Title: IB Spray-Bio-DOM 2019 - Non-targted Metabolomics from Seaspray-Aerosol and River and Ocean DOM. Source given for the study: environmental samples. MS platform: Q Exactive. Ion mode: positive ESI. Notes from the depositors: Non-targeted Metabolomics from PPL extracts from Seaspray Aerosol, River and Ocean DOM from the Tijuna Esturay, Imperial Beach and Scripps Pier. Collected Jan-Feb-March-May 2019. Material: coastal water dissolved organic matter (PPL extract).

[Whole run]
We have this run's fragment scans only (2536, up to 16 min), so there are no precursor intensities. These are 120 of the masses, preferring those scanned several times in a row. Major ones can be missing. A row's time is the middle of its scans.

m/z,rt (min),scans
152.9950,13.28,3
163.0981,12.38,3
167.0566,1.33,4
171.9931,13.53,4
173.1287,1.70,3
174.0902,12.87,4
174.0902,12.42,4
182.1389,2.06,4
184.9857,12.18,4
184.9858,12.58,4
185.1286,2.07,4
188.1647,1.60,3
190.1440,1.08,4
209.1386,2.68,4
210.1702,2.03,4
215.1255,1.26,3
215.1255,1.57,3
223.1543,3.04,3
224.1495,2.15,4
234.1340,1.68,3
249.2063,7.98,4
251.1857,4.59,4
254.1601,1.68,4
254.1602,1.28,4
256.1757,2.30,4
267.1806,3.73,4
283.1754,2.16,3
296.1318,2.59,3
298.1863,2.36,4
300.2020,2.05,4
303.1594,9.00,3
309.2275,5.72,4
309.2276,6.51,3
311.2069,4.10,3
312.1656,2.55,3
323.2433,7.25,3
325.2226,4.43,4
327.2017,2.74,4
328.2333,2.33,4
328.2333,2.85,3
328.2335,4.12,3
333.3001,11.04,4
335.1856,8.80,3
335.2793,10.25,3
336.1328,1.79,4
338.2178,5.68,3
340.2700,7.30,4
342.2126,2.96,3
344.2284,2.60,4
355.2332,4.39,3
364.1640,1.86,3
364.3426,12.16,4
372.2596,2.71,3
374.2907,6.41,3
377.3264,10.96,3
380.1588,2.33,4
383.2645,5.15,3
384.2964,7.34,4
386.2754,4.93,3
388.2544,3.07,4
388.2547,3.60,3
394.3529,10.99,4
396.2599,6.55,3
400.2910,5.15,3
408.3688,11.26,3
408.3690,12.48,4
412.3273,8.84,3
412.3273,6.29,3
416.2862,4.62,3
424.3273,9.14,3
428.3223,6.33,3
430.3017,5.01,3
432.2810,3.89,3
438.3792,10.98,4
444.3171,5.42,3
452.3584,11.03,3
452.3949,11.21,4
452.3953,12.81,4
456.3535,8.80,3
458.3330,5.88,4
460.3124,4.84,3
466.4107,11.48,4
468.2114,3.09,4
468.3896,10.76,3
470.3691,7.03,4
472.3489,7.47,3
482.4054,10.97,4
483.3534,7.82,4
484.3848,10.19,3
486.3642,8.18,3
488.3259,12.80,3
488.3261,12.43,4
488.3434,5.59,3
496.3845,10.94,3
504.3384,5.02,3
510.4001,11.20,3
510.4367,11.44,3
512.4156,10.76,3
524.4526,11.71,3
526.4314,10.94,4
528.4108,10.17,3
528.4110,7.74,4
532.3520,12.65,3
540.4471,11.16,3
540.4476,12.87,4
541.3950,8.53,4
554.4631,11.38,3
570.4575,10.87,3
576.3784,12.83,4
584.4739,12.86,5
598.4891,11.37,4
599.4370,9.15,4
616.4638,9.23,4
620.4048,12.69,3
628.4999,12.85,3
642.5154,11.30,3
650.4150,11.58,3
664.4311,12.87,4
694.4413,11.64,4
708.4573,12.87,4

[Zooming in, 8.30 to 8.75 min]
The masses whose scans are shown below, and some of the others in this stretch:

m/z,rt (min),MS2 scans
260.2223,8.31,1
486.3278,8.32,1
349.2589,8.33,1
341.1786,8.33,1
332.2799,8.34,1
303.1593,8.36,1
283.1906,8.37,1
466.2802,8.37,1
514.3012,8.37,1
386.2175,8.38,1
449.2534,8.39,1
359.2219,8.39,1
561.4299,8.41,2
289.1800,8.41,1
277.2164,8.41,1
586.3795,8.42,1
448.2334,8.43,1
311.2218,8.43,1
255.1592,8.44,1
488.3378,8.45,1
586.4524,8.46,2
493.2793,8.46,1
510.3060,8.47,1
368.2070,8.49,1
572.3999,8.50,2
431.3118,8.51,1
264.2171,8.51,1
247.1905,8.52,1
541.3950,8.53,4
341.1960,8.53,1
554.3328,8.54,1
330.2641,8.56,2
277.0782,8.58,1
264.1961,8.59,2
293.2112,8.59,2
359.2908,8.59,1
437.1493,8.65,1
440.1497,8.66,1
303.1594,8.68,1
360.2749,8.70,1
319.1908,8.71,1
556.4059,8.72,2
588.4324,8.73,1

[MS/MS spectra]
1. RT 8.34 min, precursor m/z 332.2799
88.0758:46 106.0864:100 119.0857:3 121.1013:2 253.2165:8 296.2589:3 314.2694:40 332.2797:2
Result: Level 3: related to the [M+H]+ ion of 3-hydroxytetradecanoyl threonine, CCCCCCCCCCCC(O)CC(=O)NC(C(=O)O)C(C)O, with +H2 -O (-13.9793 Da). Ion C18H38NO4+, neutral C18H37NO4. The link is tentative.
Assigned peaks:
- m/z 88.0758 C4H10NO+
- m/z 106.0864 C4H12NO2+
- m/z 121.1013 C9H13+
- m/z 296.2589 C18H34NO2+ (loss of 2 H2O)
- m/z 314.2694 C18H36NO3+ (loss of H2O)
- m/z 332.2797 C18H38NO4+ precursor

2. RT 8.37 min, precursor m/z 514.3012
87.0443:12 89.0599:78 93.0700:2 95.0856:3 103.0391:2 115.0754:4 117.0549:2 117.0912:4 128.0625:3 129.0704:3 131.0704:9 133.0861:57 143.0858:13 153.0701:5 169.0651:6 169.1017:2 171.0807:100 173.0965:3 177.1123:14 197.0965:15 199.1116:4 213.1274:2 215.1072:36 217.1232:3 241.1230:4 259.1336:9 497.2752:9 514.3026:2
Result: Ion formula C26H44NO9+; adduct and structure open. Confidence 0.99. Class: Naphthalenes.
Assigned peaks:
- m/z 87.0443 C4H7O2+
- m/z 89.0599 C4H9O2+
- m/z 117.0912 C6H13O2+
- m/z 131.0704 C6H11O3+
- m/z 143.0858 C11H11+
- m/z 153.0701 C12H9+
- m/z 169.0651 C12H9O+
- m/z 171.0807 C12H11O+
- m/z 177.1123 C8H17O4+
- m/z 197.0965 C14H13O+
- m/z 215.1072 C14H15O2+
- m/z 259.1336 C16H19O3+
- m/z 497.2752 C26H41O9+ (loss of NH3)
- m/z 514.3026 C26H44NO9+ precursor

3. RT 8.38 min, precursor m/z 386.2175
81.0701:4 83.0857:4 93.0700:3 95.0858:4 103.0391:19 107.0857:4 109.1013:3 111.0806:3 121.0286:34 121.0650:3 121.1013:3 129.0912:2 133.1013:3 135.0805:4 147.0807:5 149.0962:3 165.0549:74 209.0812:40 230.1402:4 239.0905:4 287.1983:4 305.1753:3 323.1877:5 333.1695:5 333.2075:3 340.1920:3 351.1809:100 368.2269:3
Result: Ion C19H32NO7+, likely [M+NH4]+ of C19H28O7; structure open. Confidence 0.79.
Assigned peaks:
- m/z 95.0858 C7H11+
- m/z 103.0391 C4H7O3+
- m/z 121.0286 C7H5O2+
- m/z 147.0807 C10H11O+
- m/z 165.0549 C9H9O3+
- m/z 209.0812 C11H13O4+
- m/z 333.1695 C19H25O5+ (loss of 2 H2O + NH3)
- m/z 351.1809 C19H27O6+ (loss of H2O + NH3)

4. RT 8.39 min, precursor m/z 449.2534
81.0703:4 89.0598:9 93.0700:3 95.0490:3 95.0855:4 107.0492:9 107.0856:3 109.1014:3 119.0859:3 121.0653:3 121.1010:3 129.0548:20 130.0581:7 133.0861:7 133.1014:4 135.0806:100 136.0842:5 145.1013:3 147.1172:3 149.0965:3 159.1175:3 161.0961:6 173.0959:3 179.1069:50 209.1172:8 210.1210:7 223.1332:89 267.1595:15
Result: Ion C25H37O7+, likely [M+H]+ of C25H36O7; structure open. Confidence 0.95.
Chance of each structure for C25H36O7 [M+H]+:
- CC(C)(c1ccc(OCCOCCO)cc1)c1ccc(OCCOCCOCCO)cc1 (in silico) (14%)
- CC(C)(c1ccc(OCCOCCO)cc1)c1ccc(OCCOCCO)c(CCO)c1 (7%)
- CC(C)(c1ccc(OCCO)cc1)c1ccc(OCCOCCOCCOCCO)cc1 (in silico) (5%)
- other (74%)
Assigned peaks:
- m/z 107.0492 C7H7O+
- m/z 129.0548 C6H9O3+
- m/z 135.0806 C9H11O+
- m/z 161.0961 C11H13O+
- m/z 179.1069 C11H15O2+
- m/z 209.1172 C12H17O3+
- m/z 223.1332 C13H19O3+
- m/z 267.1595 C15H23O4+

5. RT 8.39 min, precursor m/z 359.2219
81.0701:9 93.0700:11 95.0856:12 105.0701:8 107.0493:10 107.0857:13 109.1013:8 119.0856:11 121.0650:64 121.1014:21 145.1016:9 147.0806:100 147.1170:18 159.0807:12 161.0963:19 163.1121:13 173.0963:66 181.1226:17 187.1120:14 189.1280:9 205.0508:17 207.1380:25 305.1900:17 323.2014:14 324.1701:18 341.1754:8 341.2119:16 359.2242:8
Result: Ion C22H31O4+, likely [M+H]+ of C22H30O4; structure open. Confidence 0.95.
Assigned peaks:
- m/z 81.0701 C6H9+
- m/z 93.0700 C7H9+
- m/z 95.0856 C7H11+
- m/z 105.0701 C8H9+
- m/z 107.0493 C7H7O+
- m/z 107.0857 C8H11+
- m/z 109.1013 C8H13+
- m/z 119.0856 C9H11+
- m/z 121.0650 C8H9O+
- m/z 121.1014 C9H13+
- m/z 145.1016 C11H13+
- m/z 147.0806 C10H11O+
- m/z 147.1170 C11H15+
- m/z 159.0807 C11H11O+
- m/z 161.0963 C11H13O+
- m/z 163.1121 C11H15O+
- m/z 173.0963 C12H13O+
- m/z 181.1226 C11H17O2+
- m/z 187.1120 C13H15O+
- m/z 189.1280 C13H17O+
- m/z 207.1380 C13H19O2+
- m/z 305.1900 C22H25O+ (loss of 3 H2O)
- m/z 323.2014 C22H27O2+ (loss of 2 H2O)
- m/z 341.2119 C22H29O3+ (loss of H2O)
- m/z 359.2242 C22H31O4+ precursor

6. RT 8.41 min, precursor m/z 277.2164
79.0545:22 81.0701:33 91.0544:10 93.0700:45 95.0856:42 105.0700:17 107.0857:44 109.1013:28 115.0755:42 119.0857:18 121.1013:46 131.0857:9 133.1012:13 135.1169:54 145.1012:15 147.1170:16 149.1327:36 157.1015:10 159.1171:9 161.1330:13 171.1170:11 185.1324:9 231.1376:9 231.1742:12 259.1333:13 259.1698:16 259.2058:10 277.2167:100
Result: Ion formula C18H29O2+; adduct and structure open. Confidence 1.00.
Assigned peaks:
- m/z 79.0545 C6H7+
- m/z 81.0701 C6H9+
- m/z 91.0544 C7H7+
- m/z 93.0700 C7H9+
- m/z 95.0856 C7H11+
- m/z 105.0700 C8H9+
- m/z 107.0857 C8H11+
- m/z 109.1013 C8H13+
- m/z 115.0755 C6H11O2+
- m/z 119.0857 C9H11+
- m/z 121.1013 C9H13+
- m/z 131.0857 C10H11+
- m/z 135.1169 C10H15+
- m/z 145.1012 C11H13+
- m/z 147.1170 C11H15+
- m/z 149.1327 C11H17+
- m/z 159.1171 C12H15+
- m/z 161.1330 C12H17+
- m/z 231.1742 C16H23O+ (loss of C2H6O)
- m/z 259.2058 C18H27O+ (loss of H2O)
- m/z 277.2167 C18H29O2+ precursor

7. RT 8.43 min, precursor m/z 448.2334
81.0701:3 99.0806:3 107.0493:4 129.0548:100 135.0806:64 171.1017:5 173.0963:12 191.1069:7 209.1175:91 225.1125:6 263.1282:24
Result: Ion formula C24H34NO7+; adduct and structure open. Confidence 1.00.
Assigned peaks:
- m/z 129.0548 C6H9O3+
- m/z 135.0806 C9H11O+
- m/z 171.1017 C9H15O3+
- m/z 173.0963 C12H13O+
- m/z 191.1069 C12H15O2+
- m/z 209.1175 C12H17O3+
- m/z 225.1125 C12H17O4+
- m/z 263.1282 C15H19O4+

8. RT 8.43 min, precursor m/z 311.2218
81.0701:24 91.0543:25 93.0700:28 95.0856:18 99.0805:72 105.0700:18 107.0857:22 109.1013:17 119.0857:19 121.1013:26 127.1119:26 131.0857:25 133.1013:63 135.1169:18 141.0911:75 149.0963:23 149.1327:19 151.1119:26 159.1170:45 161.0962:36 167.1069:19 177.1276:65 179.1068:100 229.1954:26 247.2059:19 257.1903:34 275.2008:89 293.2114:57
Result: Level 3: related to FA 18:2;O, with +O -H2 (+13.9793 Da). Likely C18H30O4, observed as [M+H]+. The link is tentative.
Assigned peaks:
- m/z 81.0701 C6H9+
- m/z 93.0700 C7H9+
- m/z 95.0856 C7H11+
- m/z 99.0805 C6H11O+
- m/z 105.0700 C8H9+
- m/z 107.0857 C8H11+
- m/z 109.1013 C8H13+
- m/z 119.0857 C9H11+
- m/z 121.1013 C9H13+
- m/z 127.1119 C8H15O+
- m/z 131.0857 C10H11+
- m/z 135.1169 C10H15+
- m/z 141.0911 C8H13O2+
- m/z 149.0963 C10H13O+
- m/z 149.1327 C11H17+
- m/z 151.1119 C10H15O+
- m/z 159.1170 C12H15+
- m/z 161.0962 C11H13O+
- m/z 167.1069 C10H15O2+
- m/z 177.1276 C12H17O+
- m/z 179.1068 C11H15O2+
- m/z 247.2059 C17H27O+ (loss of CH2O2 + H2O)
- m/z 257.1903 C18H25O+ (loss of 3 H2O)
- m/z 275.2008 C18H27O2+ (loss of 2 H2O)
- m/z 293.2114 C18H29O3+ (loss of H2O)

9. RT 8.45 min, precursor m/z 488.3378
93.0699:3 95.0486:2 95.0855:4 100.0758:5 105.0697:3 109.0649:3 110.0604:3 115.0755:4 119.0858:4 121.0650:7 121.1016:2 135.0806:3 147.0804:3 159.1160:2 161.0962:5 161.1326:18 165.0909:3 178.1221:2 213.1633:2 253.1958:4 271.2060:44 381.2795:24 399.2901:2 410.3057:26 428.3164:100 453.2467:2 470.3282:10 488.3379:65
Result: Ion formula C29H46NO5+; adduct and structure open. Confidence 1.00. Class: Steroids and steroid derivatives.
Assigned peaks:
- m/z 100.0758 C5H10NO+
- m/z 119.0858 C9H11+
- m/z 121.0650 C8H9O+
- m/z 161.0962 C11H13O+
- m/z 161.1326 C12H17+
- m/z 271.2060 C19H27O+
- m/z 381.2795 C26H37O2+
- m/z 410.3057 C27H40NO2+ (loss of C2H6O3)
- m/z 428.3164 C27H42NO3+ (loss of C2H4O2)
- m/z 470.3282 C29H44NO4+ (loss of H2O)
- m/z 488.3379 C29H46NO5+ precursor

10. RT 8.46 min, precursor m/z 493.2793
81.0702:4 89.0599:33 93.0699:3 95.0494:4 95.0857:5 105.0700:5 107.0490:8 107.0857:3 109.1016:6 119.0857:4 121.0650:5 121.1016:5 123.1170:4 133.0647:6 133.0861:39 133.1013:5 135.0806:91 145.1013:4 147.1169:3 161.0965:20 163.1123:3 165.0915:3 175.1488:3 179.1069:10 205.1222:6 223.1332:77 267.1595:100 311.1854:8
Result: Tentatively CC(C)(c1ccc(OCCOCCOCCO)cc1)c1ccc(OCCOCCOCCO)cc1 (C27H40O8, [M+H]+). Confidence 0.51.
Chance of each structure for C27H40O8 [M+H]+:
- CC(C)(c1ccc(OCCOCCOCCO)cc1)c1ccc(OCCOCCOCCO)cc1 (51%)
- CCC(c1ccc(OCCOCCOCCO)cc1)c1ccc(OCCOCCOCCO)cc1 (4%)
- other (45%)
Assigned peaks:
- m/z 81.0702 C6H9+
- m/z 95.0857 C7H11+
- m/z 105.0700 C8H9+
- m/z 107.0490 C7H7O+
- m/z 109.1016 C8H13+
- m/z 119.0857 C9H11+
- m/z 121.0650 C8H9O+
- m/z 121.1016 C9H13+
- m/z 133.0647 C9H9O+
- m/z 135.0806 C9H11O+
- m/z 145.1013 C11H13+
- m/z 161.0965 C11H13O+
- m/z 179.1069 C11H15O2+
- m/z 205.1222 C13H17O2+
- m/z 223.1332 C13H19O3+
- m/z 267.1595 C15H23O4+
- m/z 311.1854 C17H27O5+

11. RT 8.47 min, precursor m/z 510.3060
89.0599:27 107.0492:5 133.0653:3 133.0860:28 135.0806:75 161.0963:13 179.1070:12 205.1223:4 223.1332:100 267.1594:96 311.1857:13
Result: Elutes with scan 10, and together they fit one molecule, C27H40O8, as [M+H]+ there and [M+NH4]+ here. That would make the ion C27H44NO8+.
Chance of each structure for C27H40O8 [M+NH4]+:
- CC(C)(c1ccc(OCCOCCOCCO)cc1)c1ccc(OCCOCCOCCO)cc1 (25%)
- CC(C)(c1ccc(OCCOCCO)cc1)c1ccc(OCCOCCOCCOCCO)cc1 (in silico) (8%)
- CCC(c1ccc(OCCOCCOCCO)cc1)c1ccc(OCCOCCOCCO)cc1 (4%)
- other (63%)
Assigned peaks:
- m/z 107.0492 C7H7O+
- m/z 135.0806 C9H11O+
- m/z 161.0963 C11H13O+
- m/z 179.1070 C11H15O2+
- m/z 223.1332 C13H19O3+
- m/z 267.1594 C15H23O4+
- m/z 311.1857 C17H27O5+

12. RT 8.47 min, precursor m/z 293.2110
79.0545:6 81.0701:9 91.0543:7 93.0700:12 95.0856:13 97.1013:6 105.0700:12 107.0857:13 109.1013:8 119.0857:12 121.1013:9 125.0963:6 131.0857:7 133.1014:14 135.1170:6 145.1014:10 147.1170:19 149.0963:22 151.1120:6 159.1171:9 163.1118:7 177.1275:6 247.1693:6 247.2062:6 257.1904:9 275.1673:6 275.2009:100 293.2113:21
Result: Ion formula C18H29O3+; adduct and structure open. Confidence 1.00.
Assigned peaks:
- m/z 79.0545 C6H7+
- m/z 81.0701 C6H9+
- m/z 91.0543 C7H7+
- m/z 93.0700 C7H9+
- m/z 95.0856 C7H11+
- m/z 97.1013 C7H13+
- m/z 105.0700 C8H9+
- m/z 107.0857 C8H11+
- m/z 109.1013 C8H13+
- m/z 119.0857 C9H11+
- m/z 121.1013 C9H13+
- m/z 125.0963 C8H13O+
- m/z 131.0857 C10H11+
- m/z 135.1170 C10H15+
- m/z 145.1014 C11H13+
- m/z 147.1170 C11H15+
- m/z 149.0963 C10H13O+
- m/z 151.1120 C10H15O+
- m/z 159.1171 C12H15+
- m/z 163.1118 C11H15O+
- m/z 177.1275 C12H17O+
- m/z 247.1693 C16H23O2+ (loss of C2H6O)
- m/z 247.2062 C17H27O+ (loss of CH2O2)
- m/z 257.1904 C18H25O+ (loss of 2 H2O)
- m/z 275.2009 C18H27O2+ (loss of H2O)
- m/z 293.2113 C18H29O3+ precursor

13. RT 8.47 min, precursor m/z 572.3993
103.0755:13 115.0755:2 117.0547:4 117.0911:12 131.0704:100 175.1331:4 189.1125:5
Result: Ion C27H58NO11+, likely [M+NH4]+ of C27H54O11; structure open. Confidence 0.99.
Chance of each structure for C27H54O11 [M+NH4]+:
- CC(O)COC(C)COC(C)COC(C)COC(C)COC(C)COC(C)COC(C)COC(C)C(=O)O (in silico) (21%)
- CC(O)COC(C)COC(C)COC(C)C(=O)OC(C)COC(C)COC(C)COC(C)COC(C)CO (6%)
- CC(O)COC(C)COC(C)COC(C)COC(C)COC(C)COC(C)COC(C)COCCC(=O)O (4%)
- other (69%)
Assigned peaks:
- m/z 103.0755 C5H11O2+
- m/z 117.0911 C6H13O2+
- m/z 131.0704 C6H11O3+
- m/z 175.1331 C9H19O3+
- m/z 189.1125 C9H17O4+

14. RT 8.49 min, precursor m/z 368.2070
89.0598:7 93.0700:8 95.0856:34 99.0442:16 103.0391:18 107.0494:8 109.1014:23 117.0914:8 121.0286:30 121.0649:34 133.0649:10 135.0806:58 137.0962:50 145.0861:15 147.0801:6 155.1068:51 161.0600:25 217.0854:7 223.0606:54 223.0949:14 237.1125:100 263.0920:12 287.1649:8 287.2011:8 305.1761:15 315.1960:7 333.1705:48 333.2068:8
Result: Ion C19H30NO6+, likely [M+NH4]+ of C19H26O6; structure open. Confidence 0.94.
Assigned peaks:
- m/z 89.0598 C4H9O2+
- m/z 93.0700 C7H9+
- m/z 95.0856 C7H11+
- m/z 99.0442 C5H7O2+
- m/z 103.0391 C4H7O3+
- m/z 107.0494 C7H7O+
- m/z 109.1014 C8H13+
- m/z 117.0914 C6H13O2+
- m/z 121.0286 C7H5O2+
- m/z 121.0649 C8H9O+
- m/z 133.0649 C9H9O+
- m/z 135.0806 C9H11O+
- m/z 137.0962 C9H13O+
- m/z 145.0861 C7H13O3+
- m/z 147.0801 C10H11O+
- m/z 155.1068 C9H15O2+
- m/z 161.0600 C10H9O2+
- m/z 223.0606 C11H11O5+
- m/z 237.1125 C13H17O4+
- m/z 287.1649 C18H23O3+
- m/z 305.1761 C18H25O4+ (loss of CH5NO2)
- m/z 333.1705 C19H25O5+ (loss of H2O + NH3)

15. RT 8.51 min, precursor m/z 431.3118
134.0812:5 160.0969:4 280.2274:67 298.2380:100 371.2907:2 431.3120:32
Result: Best ion formula, uncertain: C22H43N2O6+. Confidence 0.53.
Assigned peaks:
- m/z 134.0812 C5H12NO3+
- m/z 160.0969 C7H14NO3+
- m/z 280.2274 C17H30NO2+
- m/z 298.2380 C17H32NO3+
- m/z 431.3120 C22H43N2O6+ precursor

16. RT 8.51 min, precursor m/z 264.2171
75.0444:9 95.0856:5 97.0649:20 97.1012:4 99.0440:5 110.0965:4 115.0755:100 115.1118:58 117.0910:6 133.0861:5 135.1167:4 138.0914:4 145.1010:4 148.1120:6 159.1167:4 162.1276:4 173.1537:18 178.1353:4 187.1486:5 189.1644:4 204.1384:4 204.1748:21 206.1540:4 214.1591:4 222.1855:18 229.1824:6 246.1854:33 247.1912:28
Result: Ion C13H30NO4+, likely [M+NH4]+ of C13H26O4; structure open. Confidence 0.91.
Assigned peaks:
- m/z 75.0444 C3H7O2+
- m/z 95.0856 C7H11+
- m/z 97.0649 C6H9O+
- m/z 99.0440 C5H7O2+
- m/z 115.0755 C6H11O2+
- m/z 115.1118 C7H15O+
- m/z 117.0910 C6H13O2+
- m/z 162.1276 C11H16N+
- m/z 173.1537 C10H21O2+ (loss of C3H9NO2)
- m/z 247.1912 C13H27O4+ (loss of NH3)

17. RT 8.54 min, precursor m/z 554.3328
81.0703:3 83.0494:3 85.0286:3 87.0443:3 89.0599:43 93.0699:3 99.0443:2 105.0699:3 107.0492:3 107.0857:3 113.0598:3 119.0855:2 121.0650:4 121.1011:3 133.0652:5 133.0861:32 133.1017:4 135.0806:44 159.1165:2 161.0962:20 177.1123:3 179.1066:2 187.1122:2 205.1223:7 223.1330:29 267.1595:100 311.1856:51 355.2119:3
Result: Ion C29H48NO9+, likely [M+NH4]+ of C29H44O9; structure open. Confidence 0.97.
Chance of each structure for C29H44O9 [M+NH4]+:
- CC(C)(c1ccc(OCCOCCOCCO)cc1)c1ccc(OCCOCCOCCOCCO)cc1 (in silico) (16%)
- CC(C)(c1ccc(OCCOCCOCCO)cc1)c1ccc(OCCOCCOCCO)c(CCO)c1 (6%)
- other (78%)
Assigned peaks:
- m/z 89.0599 C4H9O2+
- m/z 121.0650 C8H9O+
- m/z 133.0652 C9H9O+
- m/z 135.0806 C9H11O+
- m/z 161.0962 C11H13O+
- m/z 205.1223 C13H17O2+
- m/z 223.1330 C13H19O3+
- m/z 267.1595 C15H23O4+
- m/z 311.1856 C17H27O5+

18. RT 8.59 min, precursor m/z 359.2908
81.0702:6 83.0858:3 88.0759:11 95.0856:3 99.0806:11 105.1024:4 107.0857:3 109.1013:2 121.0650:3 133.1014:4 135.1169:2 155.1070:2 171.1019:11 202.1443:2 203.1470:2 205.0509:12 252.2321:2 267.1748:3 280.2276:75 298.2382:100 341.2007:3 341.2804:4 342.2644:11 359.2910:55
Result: Ion C19H39N2O4+, likely [M+H]+ of C19H38N2O4; structure open. Confidence 0.97.
Assigned peaks:
- m/z 81.0702 C6H9+
- m/z 88.0759 C4H10NO+
- m/z 99.0806 C6H11O+
- m/z 171.1019 C9H15O3+
- m/z 280.2276 C17H30NO2+
- m/z 298.2382 C17H32NO3+ (loss of C2H7NO)
- m/z 342.2644 C19H36NO4+ (loss of NH3)
- m/z 359.2910 C19H39N2O4+ precursor

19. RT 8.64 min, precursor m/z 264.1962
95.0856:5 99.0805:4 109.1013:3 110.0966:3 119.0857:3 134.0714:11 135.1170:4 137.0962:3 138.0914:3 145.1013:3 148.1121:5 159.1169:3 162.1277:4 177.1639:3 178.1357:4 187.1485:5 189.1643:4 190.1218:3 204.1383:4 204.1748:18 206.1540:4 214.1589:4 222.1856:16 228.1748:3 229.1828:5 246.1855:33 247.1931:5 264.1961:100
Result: Ion formula C16H26NO2+; adduct and structure open. Confidence 1.00.
Assigned peaks:
- m/z 95.0856 C7H11+
- m/z 99.0805 C6H11O+
- m/z 109.1013 C8H13+
- m/z 110.0966 C7H12N+
- m/z 119.0857 C9H11+
- m/z 135.1170 C10H15+
- m/z 137.0962 C9H13O+
- m/z 138.0914 C8H12NO+
- m/z 145.1013 C11H13+
- m/z 148.1121 C10H14N+
- m/z 159.1169 C12H15+
- m/z 162.1277 C11H16N+
- m/z 177.1639 C13H21+ (loss of C3H5NO2)
- m/z 178.1357 C12H18O+•
- m/z 187.1485 C14H19+ (loss of C2H7NO2)
- m/z 189.1643 C14H21+ (loss of C2H5NO2)
- m/z 204.1383 C13H18NO+ (loss of C3H8O)
- m/z 204.1748 C14H22N+ (loss of C2H4O2)
- m/z 206.1540 C13H20NO+ (loss of C3H6O)
- m/z 214.1589 C15H20N+
- m/z 222.1856 C14H24NO+ (loss of C2H2O)
- m/z 228.1748 C16H22N+ (loss of 2 H2O)
- m/z 229.1828 C16H23N+•
- m/z 246.1855 C16H24NO+ (loss of H2O)
- m/z 247.1931 C16H25NO+•
- m/z 264.1961 C16H26NO2+ precursor

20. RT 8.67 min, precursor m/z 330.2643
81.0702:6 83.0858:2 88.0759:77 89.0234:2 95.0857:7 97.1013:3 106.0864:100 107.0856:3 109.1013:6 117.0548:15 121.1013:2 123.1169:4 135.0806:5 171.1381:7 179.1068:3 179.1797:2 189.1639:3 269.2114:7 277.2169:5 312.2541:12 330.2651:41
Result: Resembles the [M+H]+ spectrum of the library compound (O=C(CCCCCCCCCO)N(CCO)CCO, m/z 276.2169); the precursor differs by +C4H6. Likely C18H35NO4, observed as [M+H]+. The scaffold is a hypothesis.
Assigned peaks:
- m/z 81.0702 C6H9+
- m/z 83.0858 C6H11+
- m/z 88.0759 C4H10NO+
- m/z 95.0857 C7H11+
- m/z 97.1013 C7H13+
- m/z 106.0864 C4H12NO2+
- m/z 107.0856 C8H11+
- m/z 109.1013 C8H13+
- m/z 121.1013 C9H13+
- m/z 123.1169 C9H15+
- m/z 269.2114 C16H29O3+ (loss of C2H7NO)
- m/z 312.2541 C18H34NO3+ (loss of H2O)
- m/z 330.2651 C18H36NO4+ precursor

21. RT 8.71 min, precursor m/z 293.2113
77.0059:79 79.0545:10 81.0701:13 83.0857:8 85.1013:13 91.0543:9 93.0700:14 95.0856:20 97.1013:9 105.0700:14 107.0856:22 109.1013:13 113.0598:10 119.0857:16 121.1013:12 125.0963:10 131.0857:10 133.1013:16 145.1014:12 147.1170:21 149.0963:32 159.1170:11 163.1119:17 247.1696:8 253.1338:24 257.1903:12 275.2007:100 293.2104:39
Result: Ion formula C18H29O3+; adduct and structure open. Confidence 1.00.
Assigned peaks:
- m/z 79.0545 C6H7+
- m/z 81.0701 C6H9+
- m/z 83.0857 C6H11+
- m/z 85.1013 C6H13+
- m/z 91.0543 C7H7+
- m/z 93.0700 C7H9+
- m/z 95.0856 C7H11+
- m/z 97.1013 C7H13+
- m/z 105.0700 C8H9+
- m/z 107.0856 C8H11+
- m/z 109.1013 C8H13+
- m/z 113.0598 C6H9O2+
- m/z 119.0857 C9H11+
- m/z 121.1013 C9H13+
- m/z 125.0963 C8H13O+
- m/z 131.0857 C10H11+
- m/z 145.1014 C11H13+
- m/z 147.1170 C11H15+
- m/z 149.0963 C10H13O+
- m/z 159.1170 C12H15+
- m/z 163.1119 C11H15O+
- m/z 247.1696 C16H23O2+ (loss of C2H6O)
- m/z 257.1903 C18H25O+ (loss of 2 H2O)
- m/z 275.2007 C18H27O2+ (loss of H2O)
- m/z 293.2104 C18H29O3+ precursor

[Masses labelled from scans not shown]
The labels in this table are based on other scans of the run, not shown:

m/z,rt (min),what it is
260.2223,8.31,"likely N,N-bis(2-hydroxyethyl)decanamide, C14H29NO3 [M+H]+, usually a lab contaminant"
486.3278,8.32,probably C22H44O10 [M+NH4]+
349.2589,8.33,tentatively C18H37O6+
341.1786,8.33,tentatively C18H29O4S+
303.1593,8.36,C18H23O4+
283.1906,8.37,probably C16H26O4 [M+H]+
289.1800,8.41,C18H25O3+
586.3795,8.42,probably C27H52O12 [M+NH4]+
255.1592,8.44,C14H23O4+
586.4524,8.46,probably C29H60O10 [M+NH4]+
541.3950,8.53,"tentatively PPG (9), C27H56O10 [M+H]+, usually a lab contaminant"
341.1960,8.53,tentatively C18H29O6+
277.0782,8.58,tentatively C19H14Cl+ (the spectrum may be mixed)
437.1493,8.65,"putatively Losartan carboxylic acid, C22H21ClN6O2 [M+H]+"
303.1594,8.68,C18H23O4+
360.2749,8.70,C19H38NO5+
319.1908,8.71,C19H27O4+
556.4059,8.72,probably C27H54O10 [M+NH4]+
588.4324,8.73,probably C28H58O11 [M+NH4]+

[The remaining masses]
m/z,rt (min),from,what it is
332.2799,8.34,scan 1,probably C18H37NO4 [M+H]+
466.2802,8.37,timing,probably [M+NH4]+ of the molecule that gives 449.2534 (C25H36O7)
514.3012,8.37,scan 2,C26H44NO9+
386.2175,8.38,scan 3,probably C19H28O7 [M+NH4]+
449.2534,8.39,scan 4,probably C25H36O7 [M+H]+
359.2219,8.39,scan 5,probably C22H30O4 [M+H]+
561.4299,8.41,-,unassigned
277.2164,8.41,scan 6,C18H29O2+
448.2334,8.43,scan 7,C24H34NO7+
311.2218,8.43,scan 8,probably C18H30O4 [M+H]+
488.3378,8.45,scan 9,C29H46NO5+
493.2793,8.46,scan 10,"tentatively CC(C)(c1ccc(OCCOCCOCCO)cc1)c1ccc(OCCOCCOCCO)cc1, C27H40O8 [M+H]+, usually a lab contaminant"
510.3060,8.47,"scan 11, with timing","probably [M+NH4]+ of the molecule that gives 493.2793 (C27H40O8), usually a lab contaminant"
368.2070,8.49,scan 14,probably C19H26O6 [M+NH4]+
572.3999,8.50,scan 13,probably C27H54O11 [M+NH4]+
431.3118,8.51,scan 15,tentatively C22H43N2O6+
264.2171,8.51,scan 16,probably C13H26O4 [M+NH4]+
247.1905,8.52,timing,probably [M+H]+ of the molecule that gives 264.2171 (C13H26O4)
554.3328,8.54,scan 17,probably C29H44O9 [M+NH4]+
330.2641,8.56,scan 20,probably C18H35NO4 [M+H]+
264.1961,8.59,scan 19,C16H26NO2+
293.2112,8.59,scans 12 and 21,C18H29O3+
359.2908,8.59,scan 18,probably C19H38N2O4 [M+H]+
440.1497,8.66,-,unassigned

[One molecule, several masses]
- At 8.39 min, 2 masses probably come from one molecule, C25H36O7: 449.2534 [M+H]+ and 466.2802 [M+NH4]+.
- At 8.46 min, 2 masses probably come from one molecule, tentatively CC(C)(c1ccc(OCCOCCOCCO)cc1)c1ccc(OCCOCCOCCO)cc1 (C27H40O8), usually a lab contaminant: 493.2793 [M+H]+ and 510.3060 [M+NH4]+.
- At 8.51 min, 2 masses probably come from one molecule, C13H26O4: 264.2171 [M+NH4]+ and 247.1905 [M+H]+.